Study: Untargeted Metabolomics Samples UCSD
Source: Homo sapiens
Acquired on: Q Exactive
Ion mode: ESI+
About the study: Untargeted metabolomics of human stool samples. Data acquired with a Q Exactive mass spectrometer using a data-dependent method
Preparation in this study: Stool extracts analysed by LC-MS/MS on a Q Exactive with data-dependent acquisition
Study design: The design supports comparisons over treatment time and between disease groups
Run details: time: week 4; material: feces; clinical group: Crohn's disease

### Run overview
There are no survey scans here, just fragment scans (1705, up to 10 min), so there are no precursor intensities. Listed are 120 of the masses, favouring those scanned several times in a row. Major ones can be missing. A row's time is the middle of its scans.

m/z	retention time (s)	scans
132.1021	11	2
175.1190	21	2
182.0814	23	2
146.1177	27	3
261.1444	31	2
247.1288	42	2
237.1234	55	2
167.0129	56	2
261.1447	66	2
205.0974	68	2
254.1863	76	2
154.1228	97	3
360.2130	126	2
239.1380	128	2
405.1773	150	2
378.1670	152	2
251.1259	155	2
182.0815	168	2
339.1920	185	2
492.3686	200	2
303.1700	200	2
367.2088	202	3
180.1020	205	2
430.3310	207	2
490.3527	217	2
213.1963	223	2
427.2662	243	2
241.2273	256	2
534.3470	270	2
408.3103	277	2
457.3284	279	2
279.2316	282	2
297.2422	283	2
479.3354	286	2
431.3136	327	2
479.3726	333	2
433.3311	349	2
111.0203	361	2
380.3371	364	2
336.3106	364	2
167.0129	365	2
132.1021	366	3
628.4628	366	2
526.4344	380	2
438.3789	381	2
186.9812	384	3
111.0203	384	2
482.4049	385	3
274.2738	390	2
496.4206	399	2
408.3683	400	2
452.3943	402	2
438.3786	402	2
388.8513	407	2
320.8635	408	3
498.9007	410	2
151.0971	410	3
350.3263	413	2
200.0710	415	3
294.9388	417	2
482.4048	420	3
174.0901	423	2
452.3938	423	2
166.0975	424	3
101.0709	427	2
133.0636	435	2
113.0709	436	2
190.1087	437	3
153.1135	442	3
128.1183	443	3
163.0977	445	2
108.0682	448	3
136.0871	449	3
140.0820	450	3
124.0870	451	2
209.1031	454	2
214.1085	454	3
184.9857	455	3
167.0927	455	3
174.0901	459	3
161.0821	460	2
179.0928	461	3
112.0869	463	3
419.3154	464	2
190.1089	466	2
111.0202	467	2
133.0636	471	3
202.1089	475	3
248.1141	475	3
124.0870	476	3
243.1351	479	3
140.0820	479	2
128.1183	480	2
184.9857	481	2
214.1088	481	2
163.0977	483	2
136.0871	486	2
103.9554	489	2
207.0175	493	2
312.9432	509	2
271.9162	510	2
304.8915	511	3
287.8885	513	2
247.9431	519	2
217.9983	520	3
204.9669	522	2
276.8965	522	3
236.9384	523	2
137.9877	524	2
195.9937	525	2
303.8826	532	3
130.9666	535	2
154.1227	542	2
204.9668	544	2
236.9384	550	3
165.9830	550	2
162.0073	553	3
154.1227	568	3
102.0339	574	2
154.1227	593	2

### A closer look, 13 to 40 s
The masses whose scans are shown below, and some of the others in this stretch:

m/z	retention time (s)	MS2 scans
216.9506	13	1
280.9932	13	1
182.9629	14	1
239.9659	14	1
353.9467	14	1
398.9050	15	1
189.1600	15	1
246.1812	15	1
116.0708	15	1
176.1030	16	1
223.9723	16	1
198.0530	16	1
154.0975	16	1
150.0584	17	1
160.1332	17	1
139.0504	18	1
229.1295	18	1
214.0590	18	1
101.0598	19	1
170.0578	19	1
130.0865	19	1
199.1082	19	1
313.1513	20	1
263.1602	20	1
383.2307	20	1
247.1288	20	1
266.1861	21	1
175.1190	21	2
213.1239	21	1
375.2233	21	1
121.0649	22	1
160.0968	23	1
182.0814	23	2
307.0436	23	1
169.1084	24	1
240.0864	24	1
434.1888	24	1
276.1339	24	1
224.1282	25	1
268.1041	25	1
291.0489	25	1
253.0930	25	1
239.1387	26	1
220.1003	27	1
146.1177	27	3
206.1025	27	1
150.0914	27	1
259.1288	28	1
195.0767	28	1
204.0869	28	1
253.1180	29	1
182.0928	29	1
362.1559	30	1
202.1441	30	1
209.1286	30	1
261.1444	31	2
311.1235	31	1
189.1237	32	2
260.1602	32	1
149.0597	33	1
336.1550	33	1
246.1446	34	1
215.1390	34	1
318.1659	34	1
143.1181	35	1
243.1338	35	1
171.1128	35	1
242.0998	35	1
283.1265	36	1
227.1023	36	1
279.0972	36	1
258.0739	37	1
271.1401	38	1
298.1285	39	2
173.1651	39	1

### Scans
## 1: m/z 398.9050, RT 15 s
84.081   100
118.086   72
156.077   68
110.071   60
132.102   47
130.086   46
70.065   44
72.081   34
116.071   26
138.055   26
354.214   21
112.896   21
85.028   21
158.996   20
By mass alone: 156.077 C6H10N3O2+, 138.055 C7H8NO2+, 132.102 C6H14NO2+, 130.086 C6H12NO2+, 118.086 C5H12NO2+, 116.071 C5H10NO2+, 110.071 C5H8N3+, 85.028 C4H5O2+, 84.081 C5H10N+, 72.081 C4H10N+, 70.065 C4H8N+.

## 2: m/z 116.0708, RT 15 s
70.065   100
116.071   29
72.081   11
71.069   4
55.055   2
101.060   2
Composition C5H10NO2+; not identified further. May be an in-source fragment. (p = 1.00).
Assigned peaks: 116.071 C5H10NO2+ precursor; 72.081 C4H10N+; 70.065 C4H8N+

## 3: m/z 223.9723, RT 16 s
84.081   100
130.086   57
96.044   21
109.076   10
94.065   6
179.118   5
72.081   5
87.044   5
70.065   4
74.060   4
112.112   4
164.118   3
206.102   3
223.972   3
Unknown.

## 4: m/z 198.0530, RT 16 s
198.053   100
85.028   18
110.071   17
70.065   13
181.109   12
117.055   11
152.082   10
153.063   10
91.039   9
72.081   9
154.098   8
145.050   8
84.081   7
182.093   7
By mass alone: 145.050 C6H9O4+, 117.055 C5H9O3+, 110.071 C5H8N3+, 91.039 C3H7O3+, 84.081 C5H10N+, 72.081 C4H10N+, 70.065 C4H8N+.

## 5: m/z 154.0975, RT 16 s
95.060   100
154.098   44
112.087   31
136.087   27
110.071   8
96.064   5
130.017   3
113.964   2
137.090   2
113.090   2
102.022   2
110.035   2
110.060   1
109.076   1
Composition C7H12N3O+; not identified further. (p = 1.00).
Assigned peaks: 154.098 C7H12N3O+ precursor; 136.087 C7H10N3+; 112.087 C5H10N3+; 110.071 C5H8N3+; 95.060 C5H7N2+

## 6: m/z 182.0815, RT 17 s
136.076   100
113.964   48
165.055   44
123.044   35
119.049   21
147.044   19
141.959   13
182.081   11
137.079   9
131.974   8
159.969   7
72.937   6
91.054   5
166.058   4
[M+H]+ of C9H11NO3: Tyrosine, NC(Cc1ccc(O)cc1)C(=O)O. (p = 0.94).
Candidates for C9H11NO3 [M+H]+, with the chance of each: Tyrosine, NC(Cc1ccc(O)cc1)C(=O)O: 0.94; not listed: 0.06
Assigned peaks: 182.081 C9H12NO3+ precursor; 165.055 C9H9O3+; 147.044 C9H7O2+; 136.076 C8H10NO+ tyrosine immonium; 123.044 C7H7O2+; 119.049 C8H7O+; 91.054 C7H7+ benzyl/tropylium

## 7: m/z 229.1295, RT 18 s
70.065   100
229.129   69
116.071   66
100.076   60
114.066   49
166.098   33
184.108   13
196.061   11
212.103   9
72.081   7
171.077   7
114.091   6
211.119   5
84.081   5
Level 3: C9H16N4O3 | [M+H]+ | N(delta)-(5-Methyl-4-oxo-2-imidazolin-2-yl)ornithine or isomer | C1(NCCCC(N)C(=O)O)=NC(C)C(=O)N1 The spectrum does not separate it from Cc1[nH]c(NCCCC(N)C(=O)O)nc1O.
Assigned peaks: 229.129 C9H17N4O3+ precursor; 212.103 C9H14N3O3+; 211.119 C9H15N4O2+; 184.108 C8H14N3O2+; 166.098 C8H12N3O+; 116.071 C5H10NO2+; 114.066 C4H8N3O+; 70.065 C4H8N+

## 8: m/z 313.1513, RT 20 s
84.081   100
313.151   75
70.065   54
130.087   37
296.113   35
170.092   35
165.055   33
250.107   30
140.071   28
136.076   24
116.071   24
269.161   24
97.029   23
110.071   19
Likely CC(NCCC(=O)NC(Cc1cncn1C)C(=O)O)C(=O)O or a close isomer (C13H20N4O5, [M+H]+). (p = 0.75).
Candidates for C13H20N4O5 [M+H]+, with the chance of each: CC(NCCC(=O)NC(Cc1cncn1C)C(=O)O)C(=O)O: 0.37; not listed: 0.63
Assigned peaks: 313.151 C13H21N4O5+ precursor; 269.161 C12H21N4O3+; 170.092 C7H12N3O2+; 165.055 C9H9O3+; 140.071 C7H10NO2+; 136.076 C8H10NO+; 130.087 C6H12NO2+; 116.071 C5H10NO2+; 110.071 C5H8N3+; 97.029 C5H5O2+; 84.081 C5H10N+; 70.065 C4H8N+

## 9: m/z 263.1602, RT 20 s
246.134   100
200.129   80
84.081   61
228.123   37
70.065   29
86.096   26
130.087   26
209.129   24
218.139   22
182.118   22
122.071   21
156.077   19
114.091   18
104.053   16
Composition C11H23N2O5+; not identified further. (p = 0.96). Likely class: Carboxylic acids and derivatives.
Assigned peaks: 246.134 C11H20NO5+; 228.123 C11H18NO4+; 218.139 C10H20NO4+; 209.129 C11H17N2O2+; 200.129 C10H18NO3+; 182.118 C10H16NO2+; 130.087 C6H12NO2+; 114.091 C6H12NO+; 86.096 C5H12N+; 84.081 C5H10N+; 70.065 C4H8N+

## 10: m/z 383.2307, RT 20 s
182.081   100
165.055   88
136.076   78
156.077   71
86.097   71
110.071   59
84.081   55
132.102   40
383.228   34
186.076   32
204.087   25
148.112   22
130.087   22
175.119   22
By mass alone: 156.077 C6H10N3O2+, 148.112 C10H14N+, 136.076 C8H10NO+, 132.102 C6H14NO2+, 130.087 C6H12NO2+, 110.071 C5H8N3+, 86.097 C5H12N+, 84.081 C5H10N+.

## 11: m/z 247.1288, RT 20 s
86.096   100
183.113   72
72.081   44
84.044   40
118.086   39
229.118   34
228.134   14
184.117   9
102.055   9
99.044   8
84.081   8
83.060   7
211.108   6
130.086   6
Likely formula C10H18N2O5 ([M+H]+, ion C10H19N2O5+). (p = 1.00).
Candidates for C10H18N2O5 [M+H]+, with the chance of each: H-glu-val-oh, CC(C)C(NC(=O)C(N)CCC(=O)O)C(=O)O: 0.49; gamma-glutamylvaline, CC(C)C(NC(=O)CCC(N)C(=O)O)C(=O)O: 0.09; not listed: 0.42
Assigned peaks: 229.118 C10H17N2O4+; 211.108 C10H15N2O3+; 183.113 C9H15N2O2+; 130.086 C6H12NO2+; 118.086 C5H12NO2+; 102.055 C4H8NO2+; 99.044 C5H7O2+; 86.096 C5H12N+; 84.081 C5H10N+; 84.044 C4H6NO+; 83.060 C4H7N2+; 72.081 C4H10N+

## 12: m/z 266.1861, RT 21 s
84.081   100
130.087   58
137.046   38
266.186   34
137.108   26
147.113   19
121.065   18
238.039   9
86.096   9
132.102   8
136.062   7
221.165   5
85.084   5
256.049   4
By mass alone: 147.113 C6H15N2O2+, 137.108 C8H13N2+, 132.102 C6H14NO2+, 130.087 C6H12NO2+, 121.065 C8H9O+, 86.096 C5H12N+, 84.081 C5H10N+.

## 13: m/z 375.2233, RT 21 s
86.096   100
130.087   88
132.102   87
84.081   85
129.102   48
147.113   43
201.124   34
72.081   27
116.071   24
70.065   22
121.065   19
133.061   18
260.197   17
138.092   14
Likely formula C16H30N4O6 ([M+H]+, ion C16H31N4O6+). (p = 0.70).
Assigned peaks: 260.197 C12H26N3O3+; 201.124 C9H17N2O3+; 147.113 C6H15N2O2+; 138.092 C8H12NO+; 133.061 C4H9N2O3+; 132.102 C6H14NO2+; 130.087 C6H12NO2+; 129.102 C6H13N2O+; 121.065 C8H9O+; 116.071 C5H10NO2+; 86.096 C5H12N+; 84.081 C5H10N+; 72.081 C4H10N+; 70.065 C4H8N+

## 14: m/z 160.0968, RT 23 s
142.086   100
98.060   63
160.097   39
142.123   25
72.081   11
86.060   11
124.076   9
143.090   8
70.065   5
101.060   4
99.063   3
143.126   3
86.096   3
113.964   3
Composition C7H14NO3+; not identified further. (p = 1.00).
Assigned peaks: 160.097 C7H14NO3+ precursor; 142.086 C7H12NO2+; 124.076 C7H10NO+; 98.060 C5H8NO+; 86.060 C4H8NO+; 72.081 C4H10N+; 70.065 C4H8N+

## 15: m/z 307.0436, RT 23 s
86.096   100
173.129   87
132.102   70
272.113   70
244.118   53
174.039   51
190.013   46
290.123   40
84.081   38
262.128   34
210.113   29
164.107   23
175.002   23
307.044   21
Ion formula probably C10H12KN4O5+. This ion alone may not settle the call. Some main peaks are unassigned, so the spectrum may be mixed.

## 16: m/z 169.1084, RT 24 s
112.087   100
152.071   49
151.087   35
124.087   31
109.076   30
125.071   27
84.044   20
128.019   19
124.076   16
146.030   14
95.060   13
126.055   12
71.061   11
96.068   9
Likely formula C7H12N4O ([M+H]+, ion C7H13N4O+). (p = 0.80).
Assigned peaks: 125.071 C6H9N2O+; 124.087 C6H10N3+; 112.087 C5H10N3+; 109.076 C6H9N2+; 95.060 C5H7N2+; 84.044 C4H6NO+; 71.061 C3H7N2+

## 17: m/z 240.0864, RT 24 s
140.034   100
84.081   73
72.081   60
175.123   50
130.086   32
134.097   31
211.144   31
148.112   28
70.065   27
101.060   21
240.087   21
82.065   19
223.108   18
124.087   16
Likely formula C11H13NO5 ([M+H]+, ion C11H14NO5+). (p = 0.88).
Assigned peaks: 240.087 C11H14NO5+ precursor; 140.034 C6H6NO3+; 134.097 C9H12N+; 101.060 C5H9O2+; 84.081 C5H10N+; 82.065 C5H8N+; 72.081 C4H10N+; 70.065 C4H8N+

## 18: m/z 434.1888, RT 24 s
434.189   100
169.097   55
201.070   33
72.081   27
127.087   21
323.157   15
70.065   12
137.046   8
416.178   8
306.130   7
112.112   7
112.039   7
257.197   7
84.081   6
Likely formula C17H31N5O4S2 ([M+H]+, ion C17H32N5O4S2+). (p = 0.87). Likely class: Carboxylic acids and derivatives.
Assigned peaks: 434.189 C17H32N5O4S2+ precursor; 416.178 C17H30N5O3S2+; 323.157 C12H27N4O2S2+; 306.130 C12H24N3O2S2+; 257.197 C12H25N4O2+; 169.097 C8H13N2O2+; 127.087 C6H11N2O+; 112.112 C7H14N+; 112.039 C5H6NO2+; 84.081 C5H10N+; 72.081 C4H10N+; 70.065 C4H8N+

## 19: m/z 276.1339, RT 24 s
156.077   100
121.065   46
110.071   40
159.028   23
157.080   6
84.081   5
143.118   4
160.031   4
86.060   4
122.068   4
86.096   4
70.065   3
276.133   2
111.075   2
Tentative formulas, best first: C14H18N3O3+ 0.58. The first would be C14H17N3O3 as [M+H]+. Under C14H18N3O3+: assigned product ions: 156.077 C6H10N3O2+, 121.065 C8H9O+, 110.071 C5H8N3+, 84.081 C5H10N+.

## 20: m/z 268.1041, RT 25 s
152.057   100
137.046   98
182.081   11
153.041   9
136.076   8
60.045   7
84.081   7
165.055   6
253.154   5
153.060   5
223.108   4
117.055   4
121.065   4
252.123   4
Likely formula C10H13N5O4 ([M+H]+, ion C10H14N5O4+). (p = 0.98).
Candidates for C10H13N5O4 [M+H]+, with the chance of each: 2'-Deoxyguanosine, N=c1nc(O)c2ncn(C3CC(O)C(CO)O3)c2[nH]1: 0.22; O=c1[nH]c(NC2CC(O)C(CO)O2)nc2nc[nH]c12: 0.06; not listed: 0.72
Assigned peaks: 153.041 C5H5N4O2+; 152.057 C5H6N5O+; 137.046 C5H5N4O+; 136.076 C8H10NO+; 117.055 C5H9O3+; 84.081 C5H10N+; 60.045 C2H6NO+

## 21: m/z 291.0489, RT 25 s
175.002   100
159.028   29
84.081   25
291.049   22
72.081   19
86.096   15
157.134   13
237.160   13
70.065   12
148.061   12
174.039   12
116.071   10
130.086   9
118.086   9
[M+K]+ of C10H12N4O4; a weak lead is Deoxyinosine, O=c1[nH]cnc2c1ncn2C1CC(O)C(CO)O1 or something close to it. This ion alone may not settle the call. (p = 0.68).
Assigned peaks: 291.049 C10H12KN4O4+ precursor; 174.039 C4H6N4O4+•; 148.061 C5H10NO4+; 116.071 C5H10NO2+; 84.081 C5H10N+; 72.081 C4H10N+; 70.065 C4H8N+

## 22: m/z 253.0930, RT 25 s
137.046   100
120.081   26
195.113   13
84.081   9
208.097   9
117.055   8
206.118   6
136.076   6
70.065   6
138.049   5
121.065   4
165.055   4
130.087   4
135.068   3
Comes out with scan 21, and the two masses fit one molecule, C10H12N4O4, as [M+K]+ there and [M+H]+ here. Likely Deoxyinosine, O=c1[nH]cnc2c1ncn2C1CC(O)C(CO)O1 or a close isomer (C10H12N4O4, [M+H]+). (p = 0.71). Likely class: Purine nucleosides.
Candidates for C10H12N4O4 [M+H]+, with the chance of each: Deoxyinosine, O=c1[nH]cnc2c1ncn2C1CC(O)C(CO)O1: 0.36; not listed: 0.64
Assigned peaks: 137.046 C5H5N4O+; 136.076 C8H10NO+; 121.065 C8H9O+; 120.081 C8H10N+; 117.055 C5H9O3+; 84.081 C5H10N+; 70.065 C4H8N+

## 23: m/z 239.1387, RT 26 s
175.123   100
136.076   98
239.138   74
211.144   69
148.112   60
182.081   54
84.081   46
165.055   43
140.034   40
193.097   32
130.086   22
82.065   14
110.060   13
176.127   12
Ion formula probably C12H19N2O3+. A better scan would help confirm this. (p = 0.81).
Candidates for C12H18N2O3 [M+H]+, with the chance of each: 2-amino-6-(2-methyl-4-oxopyridin-1-yl)hexanoic acid, Cc1cc(=O)ccn1CCCCC(N)C(=O)O: 0.10; NC(CCCCNc1ccc(O)cc1)C(=O)O (in silico): 0.07; not listed: 0.83
Assigned peaks: 239.138 C12H19N2O3+ precursor; 211.144 C11H19N2O2+; 193.097 C10H13N2O2+; 182.081 C9H12NO3+; 175.123 C11H15N2+; 165.055 C9H9O3+; 148.112 C10H14N+; 140.034 C6H6NO3+; 136.076 C8H10NO+; 130.086 C6H12NO2+; 110.060 C6H8NO+; 84.081 C5H10N+; 82.065 C5H8N+

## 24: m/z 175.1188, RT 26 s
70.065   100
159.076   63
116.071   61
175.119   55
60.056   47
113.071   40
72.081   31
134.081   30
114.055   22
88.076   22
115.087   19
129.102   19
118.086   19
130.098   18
[M+H]+ of C6H14N4O2, probably Arginine, NC(N)=NCCCC(N)C(=O)O. (p = 0.88).
Candidates for C6H14N4O2 [M+H]+, with the chance of each: Arginine, NC(N)=NCCCC(N)C(=O)O: 0.88; not listed: 0.12
Assigned peaks: 175.119 C6H15N4O2+ precursor; 130.098 C5H12N3O+; 118.086 C5H12NO2+ (piece *CCCC(N)C(=O)O); 116.071 C5H10NO2+ (piece *CCCC(N)C(=O)O); 115.087 C5H11N2O+; 114.055 C5H8NO2+; 113.071 C5H9N2O+; 88.076 C4H10NO+; 72.081 C4H10N+; 70.065 C4H8N+

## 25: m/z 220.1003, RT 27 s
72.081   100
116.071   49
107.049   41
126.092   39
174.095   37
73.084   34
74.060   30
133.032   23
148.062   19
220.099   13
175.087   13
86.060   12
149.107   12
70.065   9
Likely formula C9H17NO3S ([M+H]+, ion C9H18NO3S+). (p = 0.99).
Assigned peaks: 220.099 C9H18NO3S+ precursor; 174.095 C8H16NOS+; 133.032 C5H9O2S+; 126.092 C7H12NO+; 116.071 C5H10NO2+; 107.049 C7H7O+; 86.060 C4H8NO+; 74.060 C3H8NO+; 72.081 C4H10N+; 70.065 C4H8N+

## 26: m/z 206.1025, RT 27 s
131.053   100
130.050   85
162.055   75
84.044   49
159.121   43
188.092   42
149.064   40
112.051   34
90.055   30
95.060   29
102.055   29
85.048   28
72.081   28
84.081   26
Composition C8H16NO5+; not identified further. (p = 0.94).
Assigned peaks: 188.092 C8H14NO4+; 130.050 C5H8NO3+; 102.055 C4H8NO2+; 90.055 C3H8NO2+; 84.081 C5H10N+; 84.044 C4H6NO+; 72.081 C4H10N+

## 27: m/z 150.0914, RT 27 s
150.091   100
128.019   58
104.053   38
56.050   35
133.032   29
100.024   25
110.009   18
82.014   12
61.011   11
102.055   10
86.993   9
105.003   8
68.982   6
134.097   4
Ion formula probably C9H12NO+. This ion alone may not settle the call. Some main peaks are unassigned, so the spectrum may be mixed.

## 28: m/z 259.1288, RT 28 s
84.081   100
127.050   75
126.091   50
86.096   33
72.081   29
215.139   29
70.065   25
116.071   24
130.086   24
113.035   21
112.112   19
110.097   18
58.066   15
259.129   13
Likely formula C11H18N2O5 ([M+H]+, ion C11H19N2O5+). (p = 0.92). Likely class: Carboxylic acids and derivatives.
Assigned peaks: 259.129 C11H19N2O5+ precursor; 215.139 C10H19N2O3+; 130.086 C6H12NO2+; 127.050 C5H7N2O2+; 126.091 C7H12NO+; 116.071 C5H10NO2+; 113.035 C4H5N2O2+; 112.112 C7H14N+; 110.097 C7H12N+; 86.096 C5H12N+; 84.081 C5H10N+; 72.081 C4H10N+; 70.065 C4H8N+; 58.066 C3H8N+

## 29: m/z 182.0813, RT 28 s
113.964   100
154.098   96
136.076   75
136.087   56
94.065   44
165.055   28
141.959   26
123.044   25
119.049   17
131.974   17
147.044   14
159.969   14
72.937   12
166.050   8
Ion formula probably C9H12NO3+. May be an in-source fragment.

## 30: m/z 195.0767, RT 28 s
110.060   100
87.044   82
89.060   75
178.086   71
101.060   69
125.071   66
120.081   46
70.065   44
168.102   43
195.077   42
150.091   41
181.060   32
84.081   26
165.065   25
Ion formula probably C9H11N2O3+.

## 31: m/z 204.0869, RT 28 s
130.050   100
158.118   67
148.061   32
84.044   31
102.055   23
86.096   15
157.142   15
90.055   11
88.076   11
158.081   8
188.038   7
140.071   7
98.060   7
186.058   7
[M+H]+ of C8H13NO5; a weak lead is 2-(propanoylamino)pentanedioic acid, CCC(=O)NC(CCC(=O)O)C(=O)O or something close to it. (p = 0.59).
Candidates for C8H13NO5 [M+H]+, with the chance of each: 2-(propanoylamino)pentanedioic acid, CCC(=O)NC(CCC(=O)O)C(=O)O: 0.42; not listed: 0.58
Assigned peaks: 158.081 C7H12NO3+; 148.061 C5H10NO4+; 140.071 C7H10NO2+; 130.050 C5H8NO3+; 102.055 C4H8NO2+; 98.060 C5H8NO+; 90.055 C3H8NO2+; 88.076 C4H10NO+; 86.096 C5H12N+; 84.044 C4H6NO+

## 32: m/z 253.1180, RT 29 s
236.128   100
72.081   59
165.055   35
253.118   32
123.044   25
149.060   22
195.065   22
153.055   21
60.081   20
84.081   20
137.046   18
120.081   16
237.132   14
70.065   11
Composition C12H17N2O4+; not identified further. (p = 0.99).
Assigned peaks: 253.118 C12H17N2O4+ precursor; 195.065 C10H11O4+; 165.055 C9H9O3+; 153.055 C8H9O3+; 149.060 C9H9O2+; 123.044 C7H7O2+; 120.081 C8H10N+; 84.081 C5H10N+; 72.081 C4H10N+; 70.065 C4H8N+; 60.081 C3H10N+

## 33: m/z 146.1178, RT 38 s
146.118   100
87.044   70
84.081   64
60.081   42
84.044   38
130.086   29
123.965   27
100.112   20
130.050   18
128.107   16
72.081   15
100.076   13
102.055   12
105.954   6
Composition C7H16NO2+; not identified further. (p = 1.00).
Assigned peaks: 146.118 C7H16NO2+ precursor; 130.086 C6H12NO2+; 128.107 C7H14NO+; 102.055 C4H8NO2+; 100.112 C6H14N+; 100.076 C5H10NO+; 87.044 C4H7O2+; 84.081 C5H10N+; 84.044 C4H6NO+; 72.081 C4H10N+; 60.081 C3H10N+

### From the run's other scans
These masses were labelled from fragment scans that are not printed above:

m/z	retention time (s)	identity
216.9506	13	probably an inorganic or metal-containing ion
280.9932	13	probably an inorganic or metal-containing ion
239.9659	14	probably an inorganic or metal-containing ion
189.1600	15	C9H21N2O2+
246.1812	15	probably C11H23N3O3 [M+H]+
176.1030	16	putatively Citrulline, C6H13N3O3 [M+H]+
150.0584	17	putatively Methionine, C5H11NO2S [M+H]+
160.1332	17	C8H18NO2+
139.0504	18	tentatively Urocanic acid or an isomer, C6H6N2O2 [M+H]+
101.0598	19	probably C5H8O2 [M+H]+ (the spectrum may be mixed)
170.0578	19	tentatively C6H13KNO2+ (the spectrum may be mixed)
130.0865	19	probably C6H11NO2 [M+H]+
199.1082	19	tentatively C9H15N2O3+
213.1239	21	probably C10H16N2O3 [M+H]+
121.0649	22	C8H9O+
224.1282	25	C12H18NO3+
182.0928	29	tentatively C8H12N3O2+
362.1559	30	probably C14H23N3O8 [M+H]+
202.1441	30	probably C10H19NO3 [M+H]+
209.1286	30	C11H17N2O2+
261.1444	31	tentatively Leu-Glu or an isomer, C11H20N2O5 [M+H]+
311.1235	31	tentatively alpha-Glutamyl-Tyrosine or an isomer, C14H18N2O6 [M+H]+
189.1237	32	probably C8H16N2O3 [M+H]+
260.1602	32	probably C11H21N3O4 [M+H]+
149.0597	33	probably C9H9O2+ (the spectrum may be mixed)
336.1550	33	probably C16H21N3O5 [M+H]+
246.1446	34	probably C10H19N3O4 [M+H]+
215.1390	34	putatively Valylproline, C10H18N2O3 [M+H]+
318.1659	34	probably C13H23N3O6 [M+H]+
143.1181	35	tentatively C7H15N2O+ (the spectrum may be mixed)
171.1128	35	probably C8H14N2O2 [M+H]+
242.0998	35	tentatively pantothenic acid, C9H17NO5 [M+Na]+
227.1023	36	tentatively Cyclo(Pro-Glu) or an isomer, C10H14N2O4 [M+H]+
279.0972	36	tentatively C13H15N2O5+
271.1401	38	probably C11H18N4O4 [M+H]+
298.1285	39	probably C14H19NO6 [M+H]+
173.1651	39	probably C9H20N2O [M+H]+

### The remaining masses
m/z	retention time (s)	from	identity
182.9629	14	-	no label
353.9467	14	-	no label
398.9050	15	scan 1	no label
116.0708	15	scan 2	C5H10NO2+
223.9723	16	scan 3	no label
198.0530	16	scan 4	no label
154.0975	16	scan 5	C7H12N3O+
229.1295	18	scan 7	tentatively N(delta)-(5-Methyl-4-oxo-2-imidazolin-2-yl)ornithine or an isomer, C9H16N4O3 [M+H]+
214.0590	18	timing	probably [M+K]+ of the molecule that gives 176.1030 (putatively Citrulline)
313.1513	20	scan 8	likely CC(NCCC(=O)NC(Cc1cncn1C)C(=O)O)C(=O)O or an isomer, C13H20N4O5 [M+H]+
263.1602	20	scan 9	C11H23N2O5+
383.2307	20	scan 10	no label
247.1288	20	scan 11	probably C10H18N2O5 [M+H]+
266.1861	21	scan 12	no label
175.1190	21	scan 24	likely Arginine, C6H14N4O2 [M+H]+
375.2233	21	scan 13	probably C16H30N4O6 [M+H]+
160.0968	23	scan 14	C7H14NO3+
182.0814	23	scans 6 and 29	Tyrosine, C9H11NO3 [M+H]+
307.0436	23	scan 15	tentatively C10H12KN4O5+ (the spectrum may be mixed)
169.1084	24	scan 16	probably C7H12N4O [M+H]+
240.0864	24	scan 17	probably C11H13NO5 [M+H]+
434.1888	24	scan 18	probably C17H31N5O4S2 [M+H]+
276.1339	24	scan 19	no label
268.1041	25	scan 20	probably C10H13N5O4 [M+H]+
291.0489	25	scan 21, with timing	probably [M+K]+ of the molecule that gives 253.0930 (likely Deoxyinosine or an isomer)
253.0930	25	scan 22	likely Deoxyinosine or an isomer, C10H12N4O4 [M+H]+
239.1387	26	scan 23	tentatively C12H19N2O3+
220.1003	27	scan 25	probably C9H17NO3S [M+H]+
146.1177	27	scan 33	C7H16NO2+
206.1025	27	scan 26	C8H16NO5+
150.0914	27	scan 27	tentatively C9H12NO+ (the spectrum may be mixed)
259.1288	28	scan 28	probably C11H18N2O5 [M+H]+
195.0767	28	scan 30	tentatively C9H11N2O3+
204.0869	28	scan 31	tentatively 2-(propanoylamino)pentanedioic acid or an isomer, C8H13NO5 [M+H]+
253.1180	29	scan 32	C12H17N2O4+
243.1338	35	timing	probably [M+H-H2O]+ of the molecule that gives 261.1444 (tentatively Leu-Glu or an isomer)
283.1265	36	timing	probably [M+Na]+ of the molecule that gives 261.1444 (tentatively Leu-Glu or an isomer)
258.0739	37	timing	probably [M+K]+ of the molecule that gives 242.0998 (tentatively pantothenic acid)

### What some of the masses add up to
- At 16 s, 2 masses probably come from one molecule, putatively Citrulline (C6H13N3O3): 176.1030 [M+H]+ and 214.0590 [M+K]+.
- At 25 s, 2 masses probably come from one molecule, likely Deoxyinosine or an isomer (C10H12N4O4): 253.0930 [M+H]+ and 291.0489 [M+K]+.
- At 31 s, 3 masses probably come from one molecule, tentatively Leu-Glu or an isomer (C11H20N2O5): 261.1444 [M+H]+, 283.1265 [M+Na]+ and 243.1338 [M+H-H2O]+.
- At 35 s, 2 masses probably come from one molecule, tentatively pantothenic acid (C9H17NO5): 242.0998 [M+Na]+ and 258.0739 [M+K]+.